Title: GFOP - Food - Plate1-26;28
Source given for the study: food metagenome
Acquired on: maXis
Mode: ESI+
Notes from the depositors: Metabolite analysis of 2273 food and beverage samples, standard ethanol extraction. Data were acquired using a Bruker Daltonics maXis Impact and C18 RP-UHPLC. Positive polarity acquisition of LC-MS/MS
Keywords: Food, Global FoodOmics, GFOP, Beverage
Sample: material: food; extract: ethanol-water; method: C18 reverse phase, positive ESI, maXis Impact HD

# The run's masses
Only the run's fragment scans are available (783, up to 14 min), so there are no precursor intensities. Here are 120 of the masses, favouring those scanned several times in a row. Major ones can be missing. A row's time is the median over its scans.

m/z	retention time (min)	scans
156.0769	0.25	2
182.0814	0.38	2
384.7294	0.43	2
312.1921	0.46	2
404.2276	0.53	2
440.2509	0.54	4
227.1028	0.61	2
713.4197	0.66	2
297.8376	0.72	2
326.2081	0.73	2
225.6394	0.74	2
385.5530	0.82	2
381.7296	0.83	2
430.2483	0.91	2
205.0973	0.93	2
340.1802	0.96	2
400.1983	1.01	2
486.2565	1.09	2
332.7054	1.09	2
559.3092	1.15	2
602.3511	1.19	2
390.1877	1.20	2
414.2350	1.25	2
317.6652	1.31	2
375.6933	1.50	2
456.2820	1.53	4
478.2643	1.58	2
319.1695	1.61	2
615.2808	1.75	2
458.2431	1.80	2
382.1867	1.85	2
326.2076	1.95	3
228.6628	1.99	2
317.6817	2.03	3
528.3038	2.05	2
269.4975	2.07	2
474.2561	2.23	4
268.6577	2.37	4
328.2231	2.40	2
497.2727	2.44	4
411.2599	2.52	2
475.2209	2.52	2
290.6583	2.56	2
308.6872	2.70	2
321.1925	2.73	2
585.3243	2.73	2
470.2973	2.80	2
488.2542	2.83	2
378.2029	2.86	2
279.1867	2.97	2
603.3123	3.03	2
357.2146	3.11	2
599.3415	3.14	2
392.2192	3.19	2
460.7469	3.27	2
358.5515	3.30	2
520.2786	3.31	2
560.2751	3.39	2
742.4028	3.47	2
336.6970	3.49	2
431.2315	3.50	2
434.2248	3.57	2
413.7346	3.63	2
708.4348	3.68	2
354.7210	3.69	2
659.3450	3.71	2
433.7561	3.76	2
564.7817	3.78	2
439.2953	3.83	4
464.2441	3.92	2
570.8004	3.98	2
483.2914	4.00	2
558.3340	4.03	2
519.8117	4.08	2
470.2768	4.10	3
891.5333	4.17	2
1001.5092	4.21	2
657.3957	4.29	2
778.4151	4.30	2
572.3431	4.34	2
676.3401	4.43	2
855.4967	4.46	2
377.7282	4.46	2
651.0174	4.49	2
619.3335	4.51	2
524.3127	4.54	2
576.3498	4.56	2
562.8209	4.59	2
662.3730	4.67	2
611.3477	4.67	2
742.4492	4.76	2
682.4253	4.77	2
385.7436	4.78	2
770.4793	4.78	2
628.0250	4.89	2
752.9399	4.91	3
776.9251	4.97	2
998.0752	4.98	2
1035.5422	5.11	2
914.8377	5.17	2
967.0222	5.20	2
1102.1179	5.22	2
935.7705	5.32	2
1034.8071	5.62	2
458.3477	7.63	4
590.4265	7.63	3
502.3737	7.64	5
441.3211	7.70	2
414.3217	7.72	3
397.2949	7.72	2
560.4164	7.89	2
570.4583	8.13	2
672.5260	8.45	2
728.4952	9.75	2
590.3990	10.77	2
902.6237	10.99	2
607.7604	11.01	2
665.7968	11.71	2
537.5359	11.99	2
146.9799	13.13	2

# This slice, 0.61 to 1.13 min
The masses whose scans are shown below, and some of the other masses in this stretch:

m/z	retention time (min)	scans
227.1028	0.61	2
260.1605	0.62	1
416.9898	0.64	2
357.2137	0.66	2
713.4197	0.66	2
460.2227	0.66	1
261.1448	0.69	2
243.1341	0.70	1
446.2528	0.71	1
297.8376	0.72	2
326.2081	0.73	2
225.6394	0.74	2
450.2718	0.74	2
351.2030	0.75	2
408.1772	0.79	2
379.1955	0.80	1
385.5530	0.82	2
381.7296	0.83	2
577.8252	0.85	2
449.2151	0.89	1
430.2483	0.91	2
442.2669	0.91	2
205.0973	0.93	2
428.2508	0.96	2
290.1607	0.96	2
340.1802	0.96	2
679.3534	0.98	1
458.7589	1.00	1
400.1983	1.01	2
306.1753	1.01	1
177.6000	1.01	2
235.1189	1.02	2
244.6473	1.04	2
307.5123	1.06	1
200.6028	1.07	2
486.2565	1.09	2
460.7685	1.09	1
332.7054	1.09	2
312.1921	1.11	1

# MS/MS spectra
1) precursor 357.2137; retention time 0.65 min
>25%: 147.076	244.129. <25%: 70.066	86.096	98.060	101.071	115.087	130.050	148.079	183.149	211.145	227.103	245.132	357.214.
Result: Tentatively Ile-Pro-Gln, CCC(C)C(N)C(=O)N1CCCC1C(=O)NC(CCC(N)=O)C(=O)O or a related isomer (C16H28N4O5, [M+H]+).
Peak formulas, by exact mass: 70.066 C4H8N+; 86.096 C5H12N+; 130.050 C5H8NO3+; 147.076 C5H11N2O3+; 183.149 C10H19N2O+; 227.103 C10H15N2O4+; 244.129 C10H18N3O4+; 357.214 precursor
Structure candidates for C16H28N4O5 [M+H]+, most likely first: Ile-Pro-Gln, CCC(C)C(N)C(=O)N1CCCC1C(=O)NC(CCC(N)=O)C(=O)O (0.38); Leu-Pro-Gln, CC(C)CC(N)C(=O)N1CCCC1C(=O)NC(CCC(N)=O)C(=O)O (0.20); none of these (0.42)

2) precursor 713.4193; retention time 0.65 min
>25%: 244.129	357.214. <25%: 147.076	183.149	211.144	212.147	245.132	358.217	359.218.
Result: Appears at about the same time as scan 1, and the two masses fit one molecule, C16H28N4O5, as [M+H]+ there and [2M+H]+ here. Tentatively Ile-Pro-Gln, CCC(C)C(N)C(=O)N1CCCC1C(=O)NC(CCC(N)=O)C(=O)O or a related isomer (C16H28N4O5, [2M+H]+). Another ion of the same compound would help confirm this.
Peak formulas, by exact mass: 147.076 C5H11N2O3+; 211.144 C11H19N2O2+

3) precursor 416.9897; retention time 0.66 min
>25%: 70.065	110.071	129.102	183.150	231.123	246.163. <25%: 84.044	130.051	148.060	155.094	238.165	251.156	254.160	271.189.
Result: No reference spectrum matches. Formula: undetermined. Small ions: 129.102 C6H13N2O+, 110.071 C5H8N3+, 84.044 C4H6NO+, 70.065 C4H8N+.

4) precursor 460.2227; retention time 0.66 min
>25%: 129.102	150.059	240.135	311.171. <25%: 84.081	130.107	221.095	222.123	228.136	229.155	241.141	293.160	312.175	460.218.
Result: C19H34N5O6S+; most likely C19H33N5O6S as [M+H]+. No structure assigned.
Peak formulas, by exact mass: 84.081 C5H10N+; 129.102 C6H13N2O+; 150.059 C5H12NO2S+; 222.123 C11H16N3O2+; 229.155 C11H21N2O3+; 240.135 C13H20O4+•; 293.160 C14H21N4O3+; 311.171 C14H23N4O4+; 460.218 precursor
Structure candidates for C19H33N5O6S [M+H]+, most likely first: CSCCC(NC(=O)C(C)NC(=O)C(CCCCN)NC(=O)C1CCC(=O)N1)C(=O)O (in silico) (0.15); none of these (0.85)

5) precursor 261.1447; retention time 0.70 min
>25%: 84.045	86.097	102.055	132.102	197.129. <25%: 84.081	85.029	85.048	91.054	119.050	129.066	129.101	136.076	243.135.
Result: C11H21N2O5+; most likely C11H20N2O5 as [M+H]+. No structure assigned. Class: Carboxylic acids and derivatives.
Peak formulas, by exact mass: 84.045 C4H6NO+; 84.081 C5H10N+; 86.097 C5H12N+; 102.055 C4H8NO2+; 129.101 C6H13N2O+; 132.102 C6H14NO2+; 136.076 C8H10NO+; 197.129 C10H17N2O2+ (CH2O2 + H2O lost)
Structure candidates for C11H20N2O5 [M+H]+, most likely first: Glu-Leu, CC(C)CC(NC(=O)C(N)CCC(=O)O)C(=O)O (0.50); glutamylisoleucine, CCC(C)C(NC(=O)C(N)CCC(=O)O)C(=O)O (0.04); none of these (0.46)

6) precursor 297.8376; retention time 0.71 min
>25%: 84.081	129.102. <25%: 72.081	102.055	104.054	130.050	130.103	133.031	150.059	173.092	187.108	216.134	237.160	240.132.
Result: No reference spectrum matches. Formula: undetermined. Small ions: 84.081 C5H10N+, 72.081 C4H10N+.

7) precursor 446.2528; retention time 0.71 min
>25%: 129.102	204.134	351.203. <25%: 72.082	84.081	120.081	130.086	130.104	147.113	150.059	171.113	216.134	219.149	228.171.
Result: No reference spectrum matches. Formula: undetermined. Small ions: 171.113 C8H15N2O2+, 130.086 C6H12NO2+, 129.102 C6H13N2O+, 120.081 C8H10N+, 84.081 C5H10N+.

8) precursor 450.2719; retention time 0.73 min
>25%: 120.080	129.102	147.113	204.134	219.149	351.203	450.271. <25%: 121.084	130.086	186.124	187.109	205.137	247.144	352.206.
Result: C22H36N5O5+; most likely C22H35N5O5 as [M+H]+. No structure assigned. Class: Polypeptides.
Peak formulas, by exact mass: 120.080 C8H10N+; 129.102 C6H13N2O+; 130.086 C6H12NO2+; 147.113 C6H15N2O2+; 186.124 C8H16N3O2+; 204.134 C8H18N3O3+; 219.149 C13H19N2O+; 247.144 C14H19N2O2+; 351.203 C17H27N4O4+ (C5H9NO lost); 450.271 precursor
Structure candidates for C22H35N5O5 [M+H]+, most likely first: CC(C)C(N)C(=O)NC(Cc1ccccc1)C(=O)NCC(=O)NC(CCCCN)C(=O)O (in silico) (0.22); none of these (0.78)

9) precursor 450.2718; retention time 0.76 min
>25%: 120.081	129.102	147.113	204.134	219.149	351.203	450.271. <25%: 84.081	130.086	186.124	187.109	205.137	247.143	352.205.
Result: C22H36N5O5+; most likely C22H35N5O5 as [M+H]+. No structure assigned. Class: Polypeptides.
Peak formulas, by exact mass: 84.081 C5H10N+; 120.081 C8H10N+; 129.102 C6H13N2O+; 130.086 C6H12NO2+; 147.113 C6H15N2O2+; 186.124 C8H16N3O2+; 187.109 C8H15N2O3+; 204.134 C8H18N3O3+; 219.149 C13H19N2O+; 247.143 C14H19N2O2+; 351.203 C17H27N4O4+ (C5H9NO lost); 450.271 precursor
Structure candidates for C22H35N5O5 [M+H]+, most likely first: CC(C)C(N)C(=O)NC(Cc1ccccc1)C(=O)NCC(=O)NC(CCCCN)C(=O)O (in silico) (0.22); none of these (0.78)

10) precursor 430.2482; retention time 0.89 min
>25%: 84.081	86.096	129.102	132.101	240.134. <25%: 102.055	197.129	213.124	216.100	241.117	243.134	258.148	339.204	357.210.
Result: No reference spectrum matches. Formula: undetermined. Small ions: 102.055 C4H8NO2+, 86.096 C5H12N+, 84.081 C5H10N+.

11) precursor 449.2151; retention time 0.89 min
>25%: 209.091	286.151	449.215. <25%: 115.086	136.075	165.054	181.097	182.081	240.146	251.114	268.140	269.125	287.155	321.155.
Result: C20H29N6O6+; most likely C20H28N6O6 as [M+H]+. No structure assigned. Class: Polypeptides.
Peak formulas, by exact mass: 115.086 C5H11N2O+; 136.075 C8H10NO+; 165.054 C9H9O3+; 181.097 C9H13N2O2+; 182.081 C9H12NO3+; 209.091 C8H11N5O2+•; 240.146 C10H18N5O2+; 251.114 C11H15N4O3+; 268.140 C11H18N5O3+; 269.125 C11H17N4O4+; 286.151 C11H20N5O4+; 321.155 C15H21N4O4+; 449.215 precursor

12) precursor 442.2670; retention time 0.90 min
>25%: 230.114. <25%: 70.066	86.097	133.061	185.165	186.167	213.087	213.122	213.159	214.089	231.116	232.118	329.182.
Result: C20H36N5O6+; most likely C20H35N5O6 as [M+H]+. No structure assigned.
Peak formulas, by exact mass: 70.066 C4H8N+; 86.097 C5H12N+; 133.061 C4H9N2O3+; 185.165 C10H21N2O+; 213.087 C9H13N2O4+; 230.114 C9H16N3O4+
Structure candidates for C20H35N5O6 [M+H]+, most likely first: CCC(C)C(N)C(=O)NC(C(=O)N1CCCC1C(=O)NC(CC(N)=O)C(=O)O)C(C)C (in silico) (0.10); CC(C)CC(N)C(=O)NC(C(=O)N1CCCC1C(=O)NC(CC(N)=O)C(=O)O)C(C)C (in silico) (0.07); none of these (0.83)

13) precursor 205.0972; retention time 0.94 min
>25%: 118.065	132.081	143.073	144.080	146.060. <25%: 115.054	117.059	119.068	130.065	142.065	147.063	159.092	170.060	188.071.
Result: Putatively Tryptophan (C11H12N2O2, [M+H]+): NC(Cc1c[nH]c2ccccc12)C(=O)O. Class: Organoheterocyclic compounds > Indoles and derivatives.
Peak formulas, by exact mass: 115.054 C9H7+ (C2H6N2O2 lost); 118.065 C8H8N+ (*c1c[nH]c2ccccc12); 130.065 C9H8N+ indolylmethyl (quinolinium); 132.081 C9H10N+ (*Cc1c[nH]c2ccccc12); 142.065 C10H8N+ (CH5NO2 lost); 143.073 C10H9N+•; 144.080 C10H10N+ (CH3NO2 lost); 146.060 C9H8NO+ (C2H5NO lost); 159.092 C10H11N2+ tryptophan immonium; 170.060 C11H8NO+ (H2O + NH3 lost); 188.071 C11H10NO2+ (NH3 lost)

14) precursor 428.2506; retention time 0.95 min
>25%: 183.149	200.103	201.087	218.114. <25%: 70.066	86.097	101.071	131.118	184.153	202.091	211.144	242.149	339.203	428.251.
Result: Tentatively CC(C)CC(NC(=O)C1CCCN1)C(=O)NC(CCC(N)=O)C(=O)NC(C)C(=O)O or a related isomer (C19H33N5O6, [M+H]+). Class: Polypeptides.
Peak formulas, by exact mass: 70.066 C4H8N+; 86.097 C5H12N+; 101.071 C4H9N2O+; 131.118 C6H15N2O+; 183.149 C10H19N2O+; 200.103 C8H14N3O3+; 201.087 C8H13N2O4+; 211.144 C11H19N2O2+; 218.114 C8H16N3O4+; 242.149 C11H20N3O3+; 339.203 C16H27N4O4+ (C3H7NO2 lost); 428.251 precursor
Structure candidates for C19H33N5O6 [M+H]+, most likely first: CC(C)CC(NC(=O)C1CCCN1)C(=O)NC(CCC(N)=O)C(=O)NC(C)C(=O)O (0.32); CCC(C)C(NC(=O)C1CCCN1)C(=O)NC(CCC(N)=O)C(=O)NC(C)C(=O)O (0.25); none of these (0.43)

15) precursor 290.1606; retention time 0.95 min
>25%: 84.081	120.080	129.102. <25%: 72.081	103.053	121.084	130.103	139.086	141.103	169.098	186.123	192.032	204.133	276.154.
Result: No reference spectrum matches. Formula: undetermined. Small ions: 129.102 C6H13N2O+, 84.081 C5H10N+, 72.081 C4H10N+.

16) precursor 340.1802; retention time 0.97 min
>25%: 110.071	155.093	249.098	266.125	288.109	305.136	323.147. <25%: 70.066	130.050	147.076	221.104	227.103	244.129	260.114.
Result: Reads as metal adduct ion.

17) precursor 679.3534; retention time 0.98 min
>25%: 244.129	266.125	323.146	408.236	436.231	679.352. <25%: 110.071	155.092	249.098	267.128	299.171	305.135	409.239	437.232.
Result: C29H47N10O9+; most likely C29H46N10O9 as [M+H]+. No structure assigned. Class: Polypeptides.
Peak formulas, by exact mass: 110.071 C5H8N3+; 155.092 C6H11N4O+; 249.098 C11H13N4O3+; 266.125 C11H16N5O3+; 408.236 C18H30N7O4+; 679.352 precursor
Structure candidates for C29H46N10O9 [M+H]+, most likely first: CC(C)CC(NC(=O)CNC(=O)C(CCC(N)=O)NC(=O)C(N)Cc1cnc[nH]1)C(=O)N1CCCC1C(=O)NC(CCC(N)=O)C(=O)O (0.46); CCC(C)C(NC(=O)CNC(=O)C(CCC(N)=O)NC(=O)C(N)Cc1cnc[nH]1)C(=O)N1CCCC1C(=O)NC(CCC(N)=O)C(=O)O (in silico) (0.05); none of these (0.49)

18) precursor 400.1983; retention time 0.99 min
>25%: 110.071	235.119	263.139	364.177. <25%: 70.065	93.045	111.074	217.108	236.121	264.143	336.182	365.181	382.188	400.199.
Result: [M+H]+ of C20H25N5O4; probably NC(Cc1cnc[nH]1)C(=O)N1CCCC1C(=O)NC(Cc1ccccc1)C(=O)O or a near isomer. Class: Polypeptides.
Peak formulas, by exact mass: 70.065 C4H8N+; 93.045 C5H5N2+; 110.071 C5H8N3+; 217.108 C11H13N4O+; 235.119 C11H15N4O2+; 263.139 C14H19N2O3+; 336.182 C19H22N5O+ (CH2O2 + H2O lost); 364.177 C20H22N5O2+ (2 H2O lost); 382.188 C20H24N5O3+ (H2O lost); 400.199 precursor

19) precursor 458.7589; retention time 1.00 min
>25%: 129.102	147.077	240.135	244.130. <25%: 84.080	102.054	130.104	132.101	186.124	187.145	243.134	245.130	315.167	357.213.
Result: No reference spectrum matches. Formula: undetermined. Small ions: 129.102 C6H13N2O+, 84.080 C5H10N+.

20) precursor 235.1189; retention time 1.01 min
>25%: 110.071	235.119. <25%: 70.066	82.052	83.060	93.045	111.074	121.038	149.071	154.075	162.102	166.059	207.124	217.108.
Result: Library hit: Cyclo(his-pro); C11H14N4O2; [M+H]+; O=C1NC(Cc2cnc[nH]2)C(=O)N2CCCC12. Class: Organic acids and derivatives > Carboxylic acids and derivatives.
Peak formulas, by exact mass: 70.066 C4H8N+; 83.060 C4H7N2+; 93.045 C5H5N2+; 110.071 C5H8N3+; 149.071 C8H9N2O+ (C3H6N2O lost); 162.102 C9H12N3+ (C2H3NO2 lost); 207.124 C10H15N4O+ (CO lost); 217.108 C11H13N4O+ (H2O lost); 235.119 precursor

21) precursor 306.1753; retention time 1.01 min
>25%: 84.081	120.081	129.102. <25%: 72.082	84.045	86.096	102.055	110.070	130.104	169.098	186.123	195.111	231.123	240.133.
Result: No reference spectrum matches. Formula: undetermined. Small ions: 102.055 C4H8NO2+, 86.096 C5H12N+, 84.081 C5H10N+, 84.045 C4H6NO+.

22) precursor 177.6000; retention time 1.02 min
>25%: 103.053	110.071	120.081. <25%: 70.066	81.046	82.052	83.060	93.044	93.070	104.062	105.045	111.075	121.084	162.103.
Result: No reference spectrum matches. Formula: undetermined.

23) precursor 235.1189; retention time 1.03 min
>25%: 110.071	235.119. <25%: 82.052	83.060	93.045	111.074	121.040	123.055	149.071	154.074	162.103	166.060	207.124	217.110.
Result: Ion formula C11H15N4O2+; adduct and structure open. Class: Carboxylic acids and derivatives.
Peak formulas, by exact mass: 83.060 C4H7N2+; 93.045 C5H5N2+; 110.071 C5H8N3+; 121.040 C6H5N2O+; 162.103 C9H12N3+ (C2H3NO2 lost); 166.060 C7H8N3O2+ (C4H7N lost); 207.124 C10H15N4O+ (CO lost); 235.119 precursor

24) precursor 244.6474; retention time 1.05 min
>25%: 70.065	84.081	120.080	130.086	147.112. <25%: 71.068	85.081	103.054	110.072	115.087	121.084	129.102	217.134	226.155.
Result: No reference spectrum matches. Formula: undetermined.

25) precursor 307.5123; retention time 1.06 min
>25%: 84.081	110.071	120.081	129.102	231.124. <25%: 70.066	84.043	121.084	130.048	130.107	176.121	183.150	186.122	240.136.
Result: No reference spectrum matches. Formula: undetermined. Small ions: 84.081 C5H10N+, 70.066 C4H8N+.

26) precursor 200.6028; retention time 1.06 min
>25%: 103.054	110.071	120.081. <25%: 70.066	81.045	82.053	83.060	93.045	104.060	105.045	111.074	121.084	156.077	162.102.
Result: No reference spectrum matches. Formula: undetermined.

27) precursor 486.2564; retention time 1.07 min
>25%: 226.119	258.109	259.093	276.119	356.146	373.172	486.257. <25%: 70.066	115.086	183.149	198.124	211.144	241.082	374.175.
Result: C21H36N5O8+; most likely C21H35N5O8 as [M+H]+. No structure assigned. Class: Polypeptides.
Peak formulas, by exact mass: 70.066 C4H8N+; 115.086 C5H11N2O+; 183.149 C10H19N2O+; 198.124 C9H16N3O2+; 211.144 C11H19N2O2+; 226.119 C10H16N3O3+; 241.082 C10H13N2O5+; 258.109 C10H16N3O5+; 259.093 C10H15N2O6+; 276.119 C10H18N3O6+; 373.172 C15H25N4O7+; 486.257 precursor
Structure candidates for C21H35N5O8 [M+H]+, most likely first: CCC(C)C(N)C(=O)N1CCCC1C(=O)NC(CCC(N)=O)C(=O)NC(CCC(=O)O)C(=O)O (in silico) (0.11); CC(C)CC(N)C(=O)N1CCCC1C(=O)NC(CCC(N)=O)C(=O)NC(CCC(=O)O)C(=O)O (in silico) (0.06); none of these (0.83)

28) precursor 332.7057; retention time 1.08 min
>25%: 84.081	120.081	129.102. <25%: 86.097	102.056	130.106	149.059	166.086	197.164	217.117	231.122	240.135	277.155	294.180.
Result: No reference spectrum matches. Formula: undetermined. Small ions: 129.102 C6H13N2O+, 120.081 C8H10N+, 86.097 C5H12N+, 84.081 C5H10N+.

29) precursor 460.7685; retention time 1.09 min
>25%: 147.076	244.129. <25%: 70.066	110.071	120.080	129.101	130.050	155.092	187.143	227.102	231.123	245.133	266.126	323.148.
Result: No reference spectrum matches. Formula: undetermined. Small ions: 155.092 C6H11N4O+, 147.076 C5H11N2O3+, 130.050 C5H8NO3+, 120.080 C8H10N+, 110.071 C5H8N3+.

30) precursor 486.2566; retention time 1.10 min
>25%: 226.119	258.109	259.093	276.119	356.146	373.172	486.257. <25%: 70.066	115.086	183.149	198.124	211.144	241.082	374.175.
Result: C21H36N5O8+; most likely C21H35N5O8 as [M+H]+. No structure assigned. Class: Polypeptides.
Peak formulas, by exact mass: 70.066 C4H8N+; 115.086 C5H11N2O+; 183.149 C10H19N2O+; 198.124 C9H16N3O2+; 211.144 C11H19N2O2+; 226.119 C10H16N3O3+; 241.082 C10H13N2O5+; 258.109 C10H16N3O5+; 259.093 C10H15N2O6+; 276.119 C10H18N3O6+; 373.172 C15H25N4O7+; 486.257 precursor
Structure candidates for C21H35N5O8 [M+H]+, most likely first: CCC(C)C(N)C(=O)N1CCCC1C(=O)NC(CCC(N)=O)C(=O)NC(CCC(=O)O)C(=O)O (in silico) (0.11); CC(C)CC(N)C(=O)N1CCCC1C(=O)NC(CCC(N)=O)C(=O)NC(CCC(=O)O)C(=O)O (in silico) (0.06); none of these (0.83)

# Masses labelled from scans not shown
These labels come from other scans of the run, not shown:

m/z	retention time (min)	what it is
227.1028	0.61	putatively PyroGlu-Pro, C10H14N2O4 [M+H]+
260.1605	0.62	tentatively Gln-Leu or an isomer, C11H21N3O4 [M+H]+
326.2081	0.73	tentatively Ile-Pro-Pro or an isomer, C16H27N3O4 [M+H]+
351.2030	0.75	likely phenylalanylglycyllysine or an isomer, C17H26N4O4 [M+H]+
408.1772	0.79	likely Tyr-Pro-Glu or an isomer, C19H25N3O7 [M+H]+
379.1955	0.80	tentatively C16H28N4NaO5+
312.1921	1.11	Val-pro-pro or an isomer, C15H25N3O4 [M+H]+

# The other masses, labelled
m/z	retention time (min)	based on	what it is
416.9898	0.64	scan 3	not assigned
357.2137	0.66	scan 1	tentatively Ile-Pro-Gln or an isomer, C16H28N4O5 [M+H]+
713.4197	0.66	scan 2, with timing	probably [2M+H]+ of the molecule that gives 357.2137 (tentatively Ile-Pro-Gln or an isomer)
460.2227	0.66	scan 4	probably C19H33N5O6S [M+H]+
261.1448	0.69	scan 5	probably C11H20N2O5 [M+H]+
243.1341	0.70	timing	probably [M+H-NH3]+ of the molecule that gives 260.1605 (tentatively Gln-Leu or an isomer)
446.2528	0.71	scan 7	not assigned
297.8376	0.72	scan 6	not assigned
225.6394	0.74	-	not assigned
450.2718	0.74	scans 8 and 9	probably C22H35N5O5 [M+H]+
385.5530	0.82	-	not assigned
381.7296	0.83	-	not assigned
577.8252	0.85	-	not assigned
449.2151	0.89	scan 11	probably C20H28N6O6 [M+H]+
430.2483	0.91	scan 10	not assigned
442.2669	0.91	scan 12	probably C20H35N5O6 [M+H]+
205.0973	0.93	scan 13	putatively Tryptophan, C11H12N2O2 [M+H]+
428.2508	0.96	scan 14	tentatively CC(C)CC(NC(=O)C1CCCN1)C(=O)NC(CCC(N)=O)C(=O)NC(C)C(=O)O or an isomer, C19H33N5O6 [M+H]+
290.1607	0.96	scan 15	not assigned
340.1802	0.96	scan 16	probably a metal adduct ion
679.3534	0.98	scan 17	probably C29H46N10O9 [M+H]+
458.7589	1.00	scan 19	not assigned
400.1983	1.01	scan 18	likely NC(Cc1cnc[nH]1)C(=O)N1CCCC1C(=O)NC(Cc1ccccc1)C(=O)O or an isomer, C20H25N5O4 [M+H]+
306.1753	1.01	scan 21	not assigned
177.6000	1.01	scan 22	not assigned
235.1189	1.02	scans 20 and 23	putatively Cyclo(his-pro), C11H14N4O2 [M+H]+
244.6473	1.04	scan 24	not assigned
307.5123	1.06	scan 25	not assigned
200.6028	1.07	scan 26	not assigned
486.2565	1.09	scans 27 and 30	probably C21H35N5O8 [M+H]+
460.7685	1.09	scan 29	not assigned
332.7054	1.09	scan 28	not assigned

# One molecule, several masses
- At 0.62 min, 2 masses probably come from one molecule, tentatively Gln-Leu or an isomer (C11H21N3O4): 260.1605 [M+H]+ and 243.1341 [M+H-NH3]+.
- At 0.66 min, 2 masses probably come from one molecule, tentatively Ile-Pro-Gln or an isomer (C16H28N4O5): 357.2137 [M+H]+ and 713.4197 [2M+H]+.